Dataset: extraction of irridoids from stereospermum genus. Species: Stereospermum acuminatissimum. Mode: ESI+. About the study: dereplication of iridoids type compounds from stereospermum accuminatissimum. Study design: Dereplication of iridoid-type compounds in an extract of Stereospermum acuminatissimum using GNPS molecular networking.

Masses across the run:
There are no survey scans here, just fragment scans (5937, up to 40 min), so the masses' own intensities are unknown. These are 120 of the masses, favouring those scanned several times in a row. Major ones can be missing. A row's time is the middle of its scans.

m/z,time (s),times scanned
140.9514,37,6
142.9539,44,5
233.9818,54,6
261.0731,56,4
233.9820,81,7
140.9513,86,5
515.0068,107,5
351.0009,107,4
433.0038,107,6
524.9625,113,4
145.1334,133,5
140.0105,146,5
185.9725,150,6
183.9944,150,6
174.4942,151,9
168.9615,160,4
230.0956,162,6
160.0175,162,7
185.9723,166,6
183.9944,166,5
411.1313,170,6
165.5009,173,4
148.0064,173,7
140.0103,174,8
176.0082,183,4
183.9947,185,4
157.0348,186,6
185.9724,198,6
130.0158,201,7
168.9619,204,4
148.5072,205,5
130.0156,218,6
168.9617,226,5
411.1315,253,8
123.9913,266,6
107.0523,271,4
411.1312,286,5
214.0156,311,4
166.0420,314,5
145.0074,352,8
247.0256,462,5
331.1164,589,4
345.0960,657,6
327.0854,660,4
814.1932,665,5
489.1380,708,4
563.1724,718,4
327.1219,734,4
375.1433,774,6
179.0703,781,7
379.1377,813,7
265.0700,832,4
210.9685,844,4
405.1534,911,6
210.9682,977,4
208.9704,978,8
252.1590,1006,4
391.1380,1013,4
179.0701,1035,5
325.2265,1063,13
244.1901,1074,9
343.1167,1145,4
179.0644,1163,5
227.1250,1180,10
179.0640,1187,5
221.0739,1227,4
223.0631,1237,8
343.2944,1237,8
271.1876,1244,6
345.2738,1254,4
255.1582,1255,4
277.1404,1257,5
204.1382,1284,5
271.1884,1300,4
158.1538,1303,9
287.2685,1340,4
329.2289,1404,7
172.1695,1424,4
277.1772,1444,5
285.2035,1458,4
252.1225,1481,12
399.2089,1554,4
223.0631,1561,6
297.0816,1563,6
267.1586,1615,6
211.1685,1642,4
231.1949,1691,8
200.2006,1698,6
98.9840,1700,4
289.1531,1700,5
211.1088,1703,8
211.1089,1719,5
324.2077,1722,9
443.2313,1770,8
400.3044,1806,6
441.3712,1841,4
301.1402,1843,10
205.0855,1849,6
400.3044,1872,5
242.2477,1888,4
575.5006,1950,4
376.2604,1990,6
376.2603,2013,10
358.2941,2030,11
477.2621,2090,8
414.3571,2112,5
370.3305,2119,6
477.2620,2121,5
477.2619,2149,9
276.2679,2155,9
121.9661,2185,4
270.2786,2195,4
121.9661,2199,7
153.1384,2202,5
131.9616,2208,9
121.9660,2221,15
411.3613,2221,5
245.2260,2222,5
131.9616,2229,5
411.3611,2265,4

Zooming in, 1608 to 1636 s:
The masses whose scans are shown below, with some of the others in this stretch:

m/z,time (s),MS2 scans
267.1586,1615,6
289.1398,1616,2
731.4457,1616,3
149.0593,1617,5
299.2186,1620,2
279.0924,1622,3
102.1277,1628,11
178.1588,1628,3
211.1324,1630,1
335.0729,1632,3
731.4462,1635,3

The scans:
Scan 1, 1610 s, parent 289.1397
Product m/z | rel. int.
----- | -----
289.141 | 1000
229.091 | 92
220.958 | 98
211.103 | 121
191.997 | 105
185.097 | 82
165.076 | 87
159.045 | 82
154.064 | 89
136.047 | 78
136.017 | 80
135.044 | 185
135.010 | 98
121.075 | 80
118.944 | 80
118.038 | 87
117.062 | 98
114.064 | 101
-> Ion formula C15H22NaO4+; adduct and structure open. Another ion of the same compound would help confirm this.

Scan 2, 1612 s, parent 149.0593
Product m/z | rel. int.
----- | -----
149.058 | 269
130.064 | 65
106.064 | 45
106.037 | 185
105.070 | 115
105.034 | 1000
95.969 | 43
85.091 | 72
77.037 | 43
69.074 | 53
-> [M+H]+ of C9H8O2; best candidate, uncertain: Cinnamic acid, O=C(O)C=Cc1ccccc1. (p = 0.56).
Candidates for C9H8O2 [M+H]+, with the chance of each:
- 56% Cinnamic acid, O=C(O)C=Cc1ccccc1
- 10% Vinyl benzoate, C=COC(=O)c1ccccc1
- 34% something else
Peak formulas, by exact mass:
- 149.058: C9H9O2+ precursor
- 105.070: C8H9+ (CO2 lost)
- 105.034: C7H5O+ (C2H4O lost)

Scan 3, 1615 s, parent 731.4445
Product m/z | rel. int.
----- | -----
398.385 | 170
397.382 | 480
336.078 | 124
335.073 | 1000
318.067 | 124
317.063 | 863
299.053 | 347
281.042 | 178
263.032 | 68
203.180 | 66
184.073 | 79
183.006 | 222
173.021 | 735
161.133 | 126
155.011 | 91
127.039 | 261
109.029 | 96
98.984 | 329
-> Low-mass fragments fit 161.133 C12H17+, 127.039 C6H7O3+.

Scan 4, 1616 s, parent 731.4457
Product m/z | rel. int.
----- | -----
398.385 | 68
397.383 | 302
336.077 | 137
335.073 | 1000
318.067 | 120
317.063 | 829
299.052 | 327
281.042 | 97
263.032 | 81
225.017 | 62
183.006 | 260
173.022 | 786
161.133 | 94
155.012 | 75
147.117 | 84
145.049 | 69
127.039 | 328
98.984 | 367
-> Low-mass fragments fit 147.117 C11H15+, 145.049 C6H9O4+, 127.039 C6H7O3+.

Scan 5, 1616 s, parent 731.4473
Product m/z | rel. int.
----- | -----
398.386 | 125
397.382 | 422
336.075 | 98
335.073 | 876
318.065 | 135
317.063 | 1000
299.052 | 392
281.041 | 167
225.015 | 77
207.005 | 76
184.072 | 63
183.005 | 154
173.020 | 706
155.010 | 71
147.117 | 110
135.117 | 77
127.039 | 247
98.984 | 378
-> Low-mass fragments fit 147.117 C11H15+, 135.117 C10H15+, 127.039 C6H7O3+.

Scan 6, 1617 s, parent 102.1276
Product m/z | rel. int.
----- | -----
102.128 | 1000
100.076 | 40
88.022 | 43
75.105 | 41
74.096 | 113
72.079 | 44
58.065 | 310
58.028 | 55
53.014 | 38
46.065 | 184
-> [M+H]+ of C6H15N, probably Triethylamine, CCN(CC)CC. (p = 0.78). Likely class: Organonitrogen compounds. A better scan would help confirm this.
Candidates for C6H15N [M+H]+, with the chance of each:
- 78% Triethylamine, CCN(CC)CC
- 22% something else
Peak formulas, by exact mass:
- 102.128: C6H16N+ precursor
- 74.096: C4H12N+ (C2H4 lost)
- 58.065: C3H8N+ (C3H8 lost)
- 46.065: C2H8N+ (C4H8 lost)

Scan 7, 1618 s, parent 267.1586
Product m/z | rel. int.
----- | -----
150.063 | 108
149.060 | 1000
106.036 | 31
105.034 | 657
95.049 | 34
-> [M+H]+ of C15H22O4; best candidate, uncertain: 2-(2-butoxyethoxy)ethyl benzoate, CCCCOCCOCCOC(=O)c1ccccc1. (p = 0.69).
Candidates for C15H22O4 [M+H]+, with the chance of each:
- 69% 2-(2-butoxyethoxy)ethyl benzoate, CCCCOCCOCCOC(=O)c1ccccc1
- 31% something else
Peak formulas, by exact mass:
- 149.060: C9H9O2+
- 105.034: C7H5O+

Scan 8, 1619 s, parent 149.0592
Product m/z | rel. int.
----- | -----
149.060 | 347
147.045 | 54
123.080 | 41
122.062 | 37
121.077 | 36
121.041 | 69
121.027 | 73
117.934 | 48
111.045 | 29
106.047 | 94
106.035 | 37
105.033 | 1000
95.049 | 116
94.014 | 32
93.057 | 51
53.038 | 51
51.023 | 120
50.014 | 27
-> Likely formula C9H8O2 ([M+H]+, ion C9H9O2+). (p = 0.89).
Candidates for C9H8O2 [M+H]+, with the chance of each:
- 39% Vinyl benzoate, C=COC(=O)c1ccccc1
- 15% 5,6-didehydro-3,4a-dihydro-2H-cyclohepta[b][1,4]dioxine, C1#CC2OCCOC2=CC=C1
- 46% something else
Peak formulas, by exact mass:
- 149.060: C9H9O2+ precursor
- 105.033: C7H5O+ (C2H4O lost)
- 95.049: C6H7O+ (C3H2O lost)
- 53.038: C4H5+ (C5H4O2 lost)
- 51.023: C4H3+ (C5H6O2 lost)

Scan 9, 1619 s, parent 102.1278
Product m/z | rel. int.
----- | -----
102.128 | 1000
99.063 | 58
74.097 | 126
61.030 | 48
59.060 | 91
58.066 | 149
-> [M+H]+ of C6H15N, probably Triethylamine, CCN(CC)CC. A better scan would help confirm this. (p = 0.78).
Candidates for C6H15N [M+H]+, with the chance of each:
- 78% Triethylamine, CCN(CC)CC
- 22% something else
Peak formulas, by exact mass:
- 102.128: C6H16N+ precursor
- 74.097: C4H12N+ (C2H4 lost)
- 58.066: C3H8N+ (C3H8 lost)

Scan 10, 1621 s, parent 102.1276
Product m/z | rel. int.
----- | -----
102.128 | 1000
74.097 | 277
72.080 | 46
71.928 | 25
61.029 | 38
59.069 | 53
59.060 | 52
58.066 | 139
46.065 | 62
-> Tentatively Triethylamine, CCN(CC)CC or a related isomer (C6H15N, [M+H]+). (p = 0.50).
Candidates for C6H15N [M+H]+, with the chance of each:
- 48% Triethylamine, CCN(CC)CC
- 52% something else
Peak formulas, by exact mass:
- 102.128: C6H16N+ precursor
- 74.097: C4H12N+ (C2H4 lost)
- 72.080: C4H10N+ (C2H6 lost)
- 58.066: C3H8N+ (C3H8 lost)
- 46.065: C2H8N+ (C4H8 lost)

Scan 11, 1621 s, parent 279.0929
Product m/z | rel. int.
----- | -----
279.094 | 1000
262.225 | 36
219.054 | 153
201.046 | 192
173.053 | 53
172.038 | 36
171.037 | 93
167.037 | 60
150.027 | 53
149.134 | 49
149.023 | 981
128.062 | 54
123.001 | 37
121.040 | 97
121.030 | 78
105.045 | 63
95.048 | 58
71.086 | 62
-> Ion formula C18H16OP+; adduct and structure open. A better scan would help confirm this.

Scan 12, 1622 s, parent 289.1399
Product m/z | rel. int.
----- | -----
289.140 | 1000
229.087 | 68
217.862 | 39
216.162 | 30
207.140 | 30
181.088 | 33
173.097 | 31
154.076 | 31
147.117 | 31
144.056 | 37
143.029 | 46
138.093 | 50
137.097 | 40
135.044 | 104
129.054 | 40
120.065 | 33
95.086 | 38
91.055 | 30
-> Appears at about the same time as scan 7, and together they fit one molecule, C15H22O4, as [M+H]+ there and [M+Na]+ here. So this ion is probably C15H22NaO4+.

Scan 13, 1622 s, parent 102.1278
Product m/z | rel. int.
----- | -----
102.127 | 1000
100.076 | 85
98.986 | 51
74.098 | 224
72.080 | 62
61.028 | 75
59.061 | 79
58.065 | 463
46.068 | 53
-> Ion formula C6H16N+; adduct and structure open. A better scan would help confirm this.

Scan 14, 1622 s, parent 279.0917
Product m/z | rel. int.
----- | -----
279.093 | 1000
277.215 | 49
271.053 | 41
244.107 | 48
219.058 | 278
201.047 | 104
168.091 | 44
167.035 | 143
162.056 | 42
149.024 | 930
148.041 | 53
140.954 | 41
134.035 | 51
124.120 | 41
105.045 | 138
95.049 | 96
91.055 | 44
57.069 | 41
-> Ion formula C18H16OP+; adduct and structure open. A better scan would help confirm this. Some main peaks are unassigned, so the spectrum may be mixed.

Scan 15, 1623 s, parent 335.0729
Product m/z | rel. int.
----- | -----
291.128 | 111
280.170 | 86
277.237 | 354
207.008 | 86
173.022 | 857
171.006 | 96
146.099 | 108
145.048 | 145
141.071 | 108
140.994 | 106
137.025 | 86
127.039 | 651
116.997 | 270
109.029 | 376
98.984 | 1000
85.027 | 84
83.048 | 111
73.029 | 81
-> Ion formula probably C9H20O11P+. A better scan would help confirm this. (p = 0.80).
Candidates for C9H19O11P [M+H]+, with the chance of each:
- 9% Glycerylphosphoinositol, O=P(O)(OCC(O)CO)OC1C(O)C(O)C(O)C(O)C1O
- 8% O=P(O)(O)OCC(O)COC1C(CO)OC(O)C(O)C1O
- 3% O=P(O)(O)OCC(CO)OC1OC(CO)C(O)C(O)C1O
- 80% something else
Peak formulas, by exact mass:
- 173.022: C3H10O6P+
- 171.006: C3H8O6P+
- 140.994: C2H6O5P+
- 127.039: C6H7O3+
- 109.029: C6H5O2+
- 98.984: H4O4P+
- 73.029: C3H5O2+

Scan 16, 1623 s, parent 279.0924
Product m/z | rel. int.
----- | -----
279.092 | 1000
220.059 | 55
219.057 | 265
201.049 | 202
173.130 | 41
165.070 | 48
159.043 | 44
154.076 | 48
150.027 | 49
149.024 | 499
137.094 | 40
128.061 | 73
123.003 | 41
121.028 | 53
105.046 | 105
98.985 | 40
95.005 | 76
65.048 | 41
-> Ion formula C18H16OP+; adduct and structure open.

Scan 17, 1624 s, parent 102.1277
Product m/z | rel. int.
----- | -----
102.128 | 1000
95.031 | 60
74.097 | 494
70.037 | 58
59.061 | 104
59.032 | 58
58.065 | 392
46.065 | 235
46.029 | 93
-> Likely formula C6H15N ([M+H]+, ion C6H16N+). (p = 0.87).
Candidates for C6H15N [M+H]+, with the chance of each:
- 48% Triethylamine, CCN(CC)CC
- 52% something else
Peak formulas, by exact mass:
- 102.128: C6H16N+ precursor
- 74.097: C4H12N+ (C2H4 lost)
- 58.065: C3H8N+ (C3H8 lost)
- 46.065: C2H8N+ (C4H8 lost)

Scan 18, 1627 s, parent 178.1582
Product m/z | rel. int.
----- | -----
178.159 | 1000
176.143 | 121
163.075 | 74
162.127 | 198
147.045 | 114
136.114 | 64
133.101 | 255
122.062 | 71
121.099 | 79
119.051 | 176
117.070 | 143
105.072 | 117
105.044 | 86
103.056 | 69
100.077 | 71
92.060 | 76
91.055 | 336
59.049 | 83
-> Likely formula C12H19N ([M+H]+, ion C12H20N+).

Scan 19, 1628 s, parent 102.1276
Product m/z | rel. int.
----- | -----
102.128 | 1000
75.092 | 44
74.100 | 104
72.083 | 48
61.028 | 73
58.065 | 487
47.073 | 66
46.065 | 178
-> [M+H]+ of C6H15N; best candidate, uncertain: Triethylamine, CCN(CC)CC. (p = 0.63). Likely class: Organonitrogen compounds. A better scan would help confirm this.
Candidates for C6H15N [M+H]+, with the chance of each:
- 63% Triethylamine, CCN(CC)CC
- 37% something else
Peak formulas, by exact mass:
- 102.128: C6H16N+ precursor
- 58.065: C3H8N+ (C3H8 lost)
- 46.065: C2H8N+ (C4H8 lost)

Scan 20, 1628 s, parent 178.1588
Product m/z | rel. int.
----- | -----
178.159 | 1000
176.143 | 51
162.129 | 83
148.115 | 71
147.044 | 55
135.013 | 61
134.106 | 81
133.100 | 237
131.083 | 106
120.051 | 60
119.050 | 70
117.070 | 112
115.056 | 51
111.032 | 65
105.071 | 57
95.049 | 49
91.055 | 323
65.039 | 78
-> Ion formula probably C12H20N+.

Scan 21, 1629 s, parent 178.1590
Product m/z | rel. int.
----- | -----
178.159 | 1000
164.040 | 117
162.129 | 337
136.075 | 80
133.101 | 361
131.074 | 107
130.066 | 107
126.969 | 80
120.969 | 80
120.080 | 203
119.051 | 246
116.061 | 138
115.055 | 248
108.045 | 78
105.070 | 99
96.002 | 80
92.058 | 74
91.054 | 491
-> Likely formula C12H19N ([M+H]+, ion C12H20N+).

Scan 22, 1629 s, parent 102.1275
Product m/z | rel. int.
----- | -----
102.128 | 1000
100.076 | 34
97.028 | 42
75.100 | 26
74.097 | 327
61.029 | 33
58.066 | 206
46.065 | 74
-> [M+H]+ of C6H15N; best candidate, uncertain: Triethylamine, CCN(CC)CC. (p = 0.63). Likely class: Organonitrogen compounds. A better scan would help confirm this.
Candidates for C6H15N [M+H]+, with the chance of each:
- 63% Triethylamine, CCN(CC)CC
- 37% something else
Peak formulas, by exact mass:
- 102.128: C6H16N+ precursor
- 74.097: C4H12N+ (C2H4 lost)
- 58.066: C3H8N+ (C3H8 lost)
- 46.065: C2H8N+ (C4H8 lost)

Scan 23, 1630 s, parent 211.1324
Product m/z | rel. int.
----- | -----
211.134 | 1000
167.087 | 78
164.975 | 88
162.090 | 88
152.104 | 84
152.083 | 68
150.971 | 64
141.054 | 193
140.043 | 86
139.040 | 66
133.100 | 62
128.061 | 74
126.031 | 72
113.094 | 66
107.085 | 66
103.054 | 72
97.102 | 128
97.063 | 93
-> Ion formula probably C12H19O3+.

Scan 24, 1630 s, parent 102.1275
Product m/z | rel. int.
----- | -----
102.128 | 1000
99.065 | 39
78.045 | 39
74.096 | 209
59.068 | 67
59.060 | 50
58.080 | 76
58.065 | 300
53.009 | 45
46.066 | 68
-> [M+H]+ of C6H15N; best candidate, uncertain: Triethylamine, CCN(CC)CC. (p = 0.63). Likely class: Organonitrogen compounds. A better scan would help confirm this.
Candidates for C6H15N [M+H]+, with the chance of each:
- 63% Triethylamine, CCN(CC)CC
- 37% something else
Peak formulas, by exact mass:
- 102.128: C6H16N+ precursor
- 74.096: C4H12N+ (C2H4 lost)
- 58.065: C3H8N+ (C3H8 lost)
- 46.066: C2H8N+ (C4H8 lost)

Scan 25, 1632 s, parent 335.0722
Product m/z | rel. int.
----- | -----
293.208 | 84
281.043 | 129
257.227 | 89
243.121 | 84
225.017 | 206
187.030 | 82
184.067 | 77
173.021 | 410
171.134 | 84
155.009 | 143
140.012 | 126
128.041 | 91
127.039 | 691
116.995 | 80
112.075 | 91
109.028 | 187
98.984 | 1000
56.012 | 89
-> Likely formula C9H19O11P ([M+H]+, ion C9H20O11P+). (p = 0.73).
Candidates for C9H19O11P [M+H]+, with the chance of each:
- 13% Glycerylphosphoinositol, O=P(O)(OCC(O)CO)OC1C(O)C(O)C(O)C(O)C1O
- 11% O=P(O)(O)OCC(O)COC1C(CO)OC(O)C(O)C1O
- 4% O=P(O)(O)OCC(CO)OC1OC(CO)C(O)C(O)C1O
- 72% something else
Peak formulas, by exact mass:
- 225.017: C6H10O7P+
- 173.021: C3H10O6P+
- 127.039: C6H7O3+
- 109.028: C6H5O2+
- 98.984: H4O4P+

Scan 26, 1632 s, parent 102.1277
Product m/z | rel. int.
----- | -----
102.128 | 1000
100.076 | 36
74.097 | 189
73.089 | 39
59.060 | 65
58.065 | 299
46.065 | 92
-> Tentatively Triethylamine, CCN(CC)CC or a related isomer (C6H15N, [M+H]+). (p = 0.50).
Candidates for C6H15N [M+H]+, with the chance of each:
- 49% Triethylamine, CCN(CC)CC
- 51% something else
Peak formulas, by exact mass:
- 102.128: C6H16N+ precursor
- 74.097: C4H12N+ (C2H4 lost)
- 58.065: C3H8N+ (C3H8 lost)
- 46.065: C2H8N+ (C4H8 lost)

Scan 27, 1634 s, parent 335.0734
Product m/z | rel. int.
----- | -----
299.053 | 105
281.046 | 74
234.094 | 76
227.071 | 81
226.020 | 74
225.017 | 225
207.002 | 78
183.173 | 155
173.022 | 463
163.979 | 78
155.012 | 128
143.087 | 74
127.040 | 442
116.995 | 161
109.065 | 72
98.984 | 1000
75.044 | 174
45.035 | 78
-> Ion formula probably C9H20O11P+. A better scan would help confirm this. (p = 0.82).
Candidates for C9H19O11P [M+H]+, with the chance of each:
- 9% Glycerylphosphoinositol, O=P(O)(OCC(O)CO)OC1C(O)C(O)C(O)C(O)C1O
- 8% O=P(O)(O)OCC(O)COC1C(CO)OC(O)C(O)C1O
- 3% O=P(O)(O)OCC(CO)OC1OC(CO)C(O)C(O)C1O
- 80% something else
Peak formulas, by exact mass:
- 299.053: C9H16O9P+ (2 H2O lost)
- 173.022: C3H10O6P+
- 127.040: C6H7O3+
- 109.065: C7H9O+
- 98.984: H4O4P+
- 75.044: C3H7O2+

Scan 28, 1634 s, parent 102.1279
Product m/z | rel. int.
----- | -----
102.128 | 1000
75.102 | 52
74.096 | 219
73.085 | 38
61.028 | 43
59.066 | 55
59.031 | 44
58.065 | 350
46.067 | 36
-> [M+H]+ of C6H15N, probably Triethylamine, CCN(CC)CC. (p = 0.72).
Candidates for C6H15N [M+H]+, with the chance of each:
- 72% Triethylamine, CCN(CC)CC
- 28% something else
Peak formulas, by exact mass:
- 102.128: C6H16N+ precursor
- 74.096: C4H12N+ (C2H4 lost)
- 58.065: C3H8N+ (C3H8 lost)

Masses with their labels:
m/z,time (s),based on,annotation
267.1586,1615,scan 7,"tentatively 2-(2-butoxyethoxy)ethyl benzoate, C15H22O4 [M+H]+, usually a lab contaminant"
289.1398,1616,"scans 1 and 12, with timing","probably [M+Na]+ of the molecule that gives 267.1586 (tentatively 2-(2-butoxyethoxy)ethyl benzoate), usually a lab contaminant"
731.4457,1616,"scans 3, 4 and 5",unlabelled
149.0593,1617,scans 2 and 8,"tentatively Cinnamic acid, C9H8O2 [M+H]+"
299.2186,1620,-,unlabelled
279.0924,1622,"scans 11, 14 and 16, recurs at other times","probably C18H16OP+ (perhaps background, or a peak's tail)"
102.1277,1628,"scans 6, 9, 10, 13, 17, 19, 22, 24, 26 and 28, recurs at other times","likely Triethylamine, C6H15N [M+H]+, usually a lab contaminant (perhaps background, or a peak's tail)"
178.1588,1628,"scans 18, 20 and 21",probably C12H19N [M+H]+
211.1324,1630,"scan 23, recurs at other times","tentatively C12H19O3+ (perhaps background, or a peak's tail)"
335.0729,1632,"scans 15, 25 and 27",probably C9H19O11P [M+H]+
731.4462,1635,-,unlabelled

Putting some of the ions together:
- At 1615 s, 2 masses probably come from one molecule, tentatively 2-(2-butoxyethoxy)ethyl benzoate (C15H22O4), usually a lab contaminant: 267.1586 [M+H]+ and 289.1398 [M+Na]+.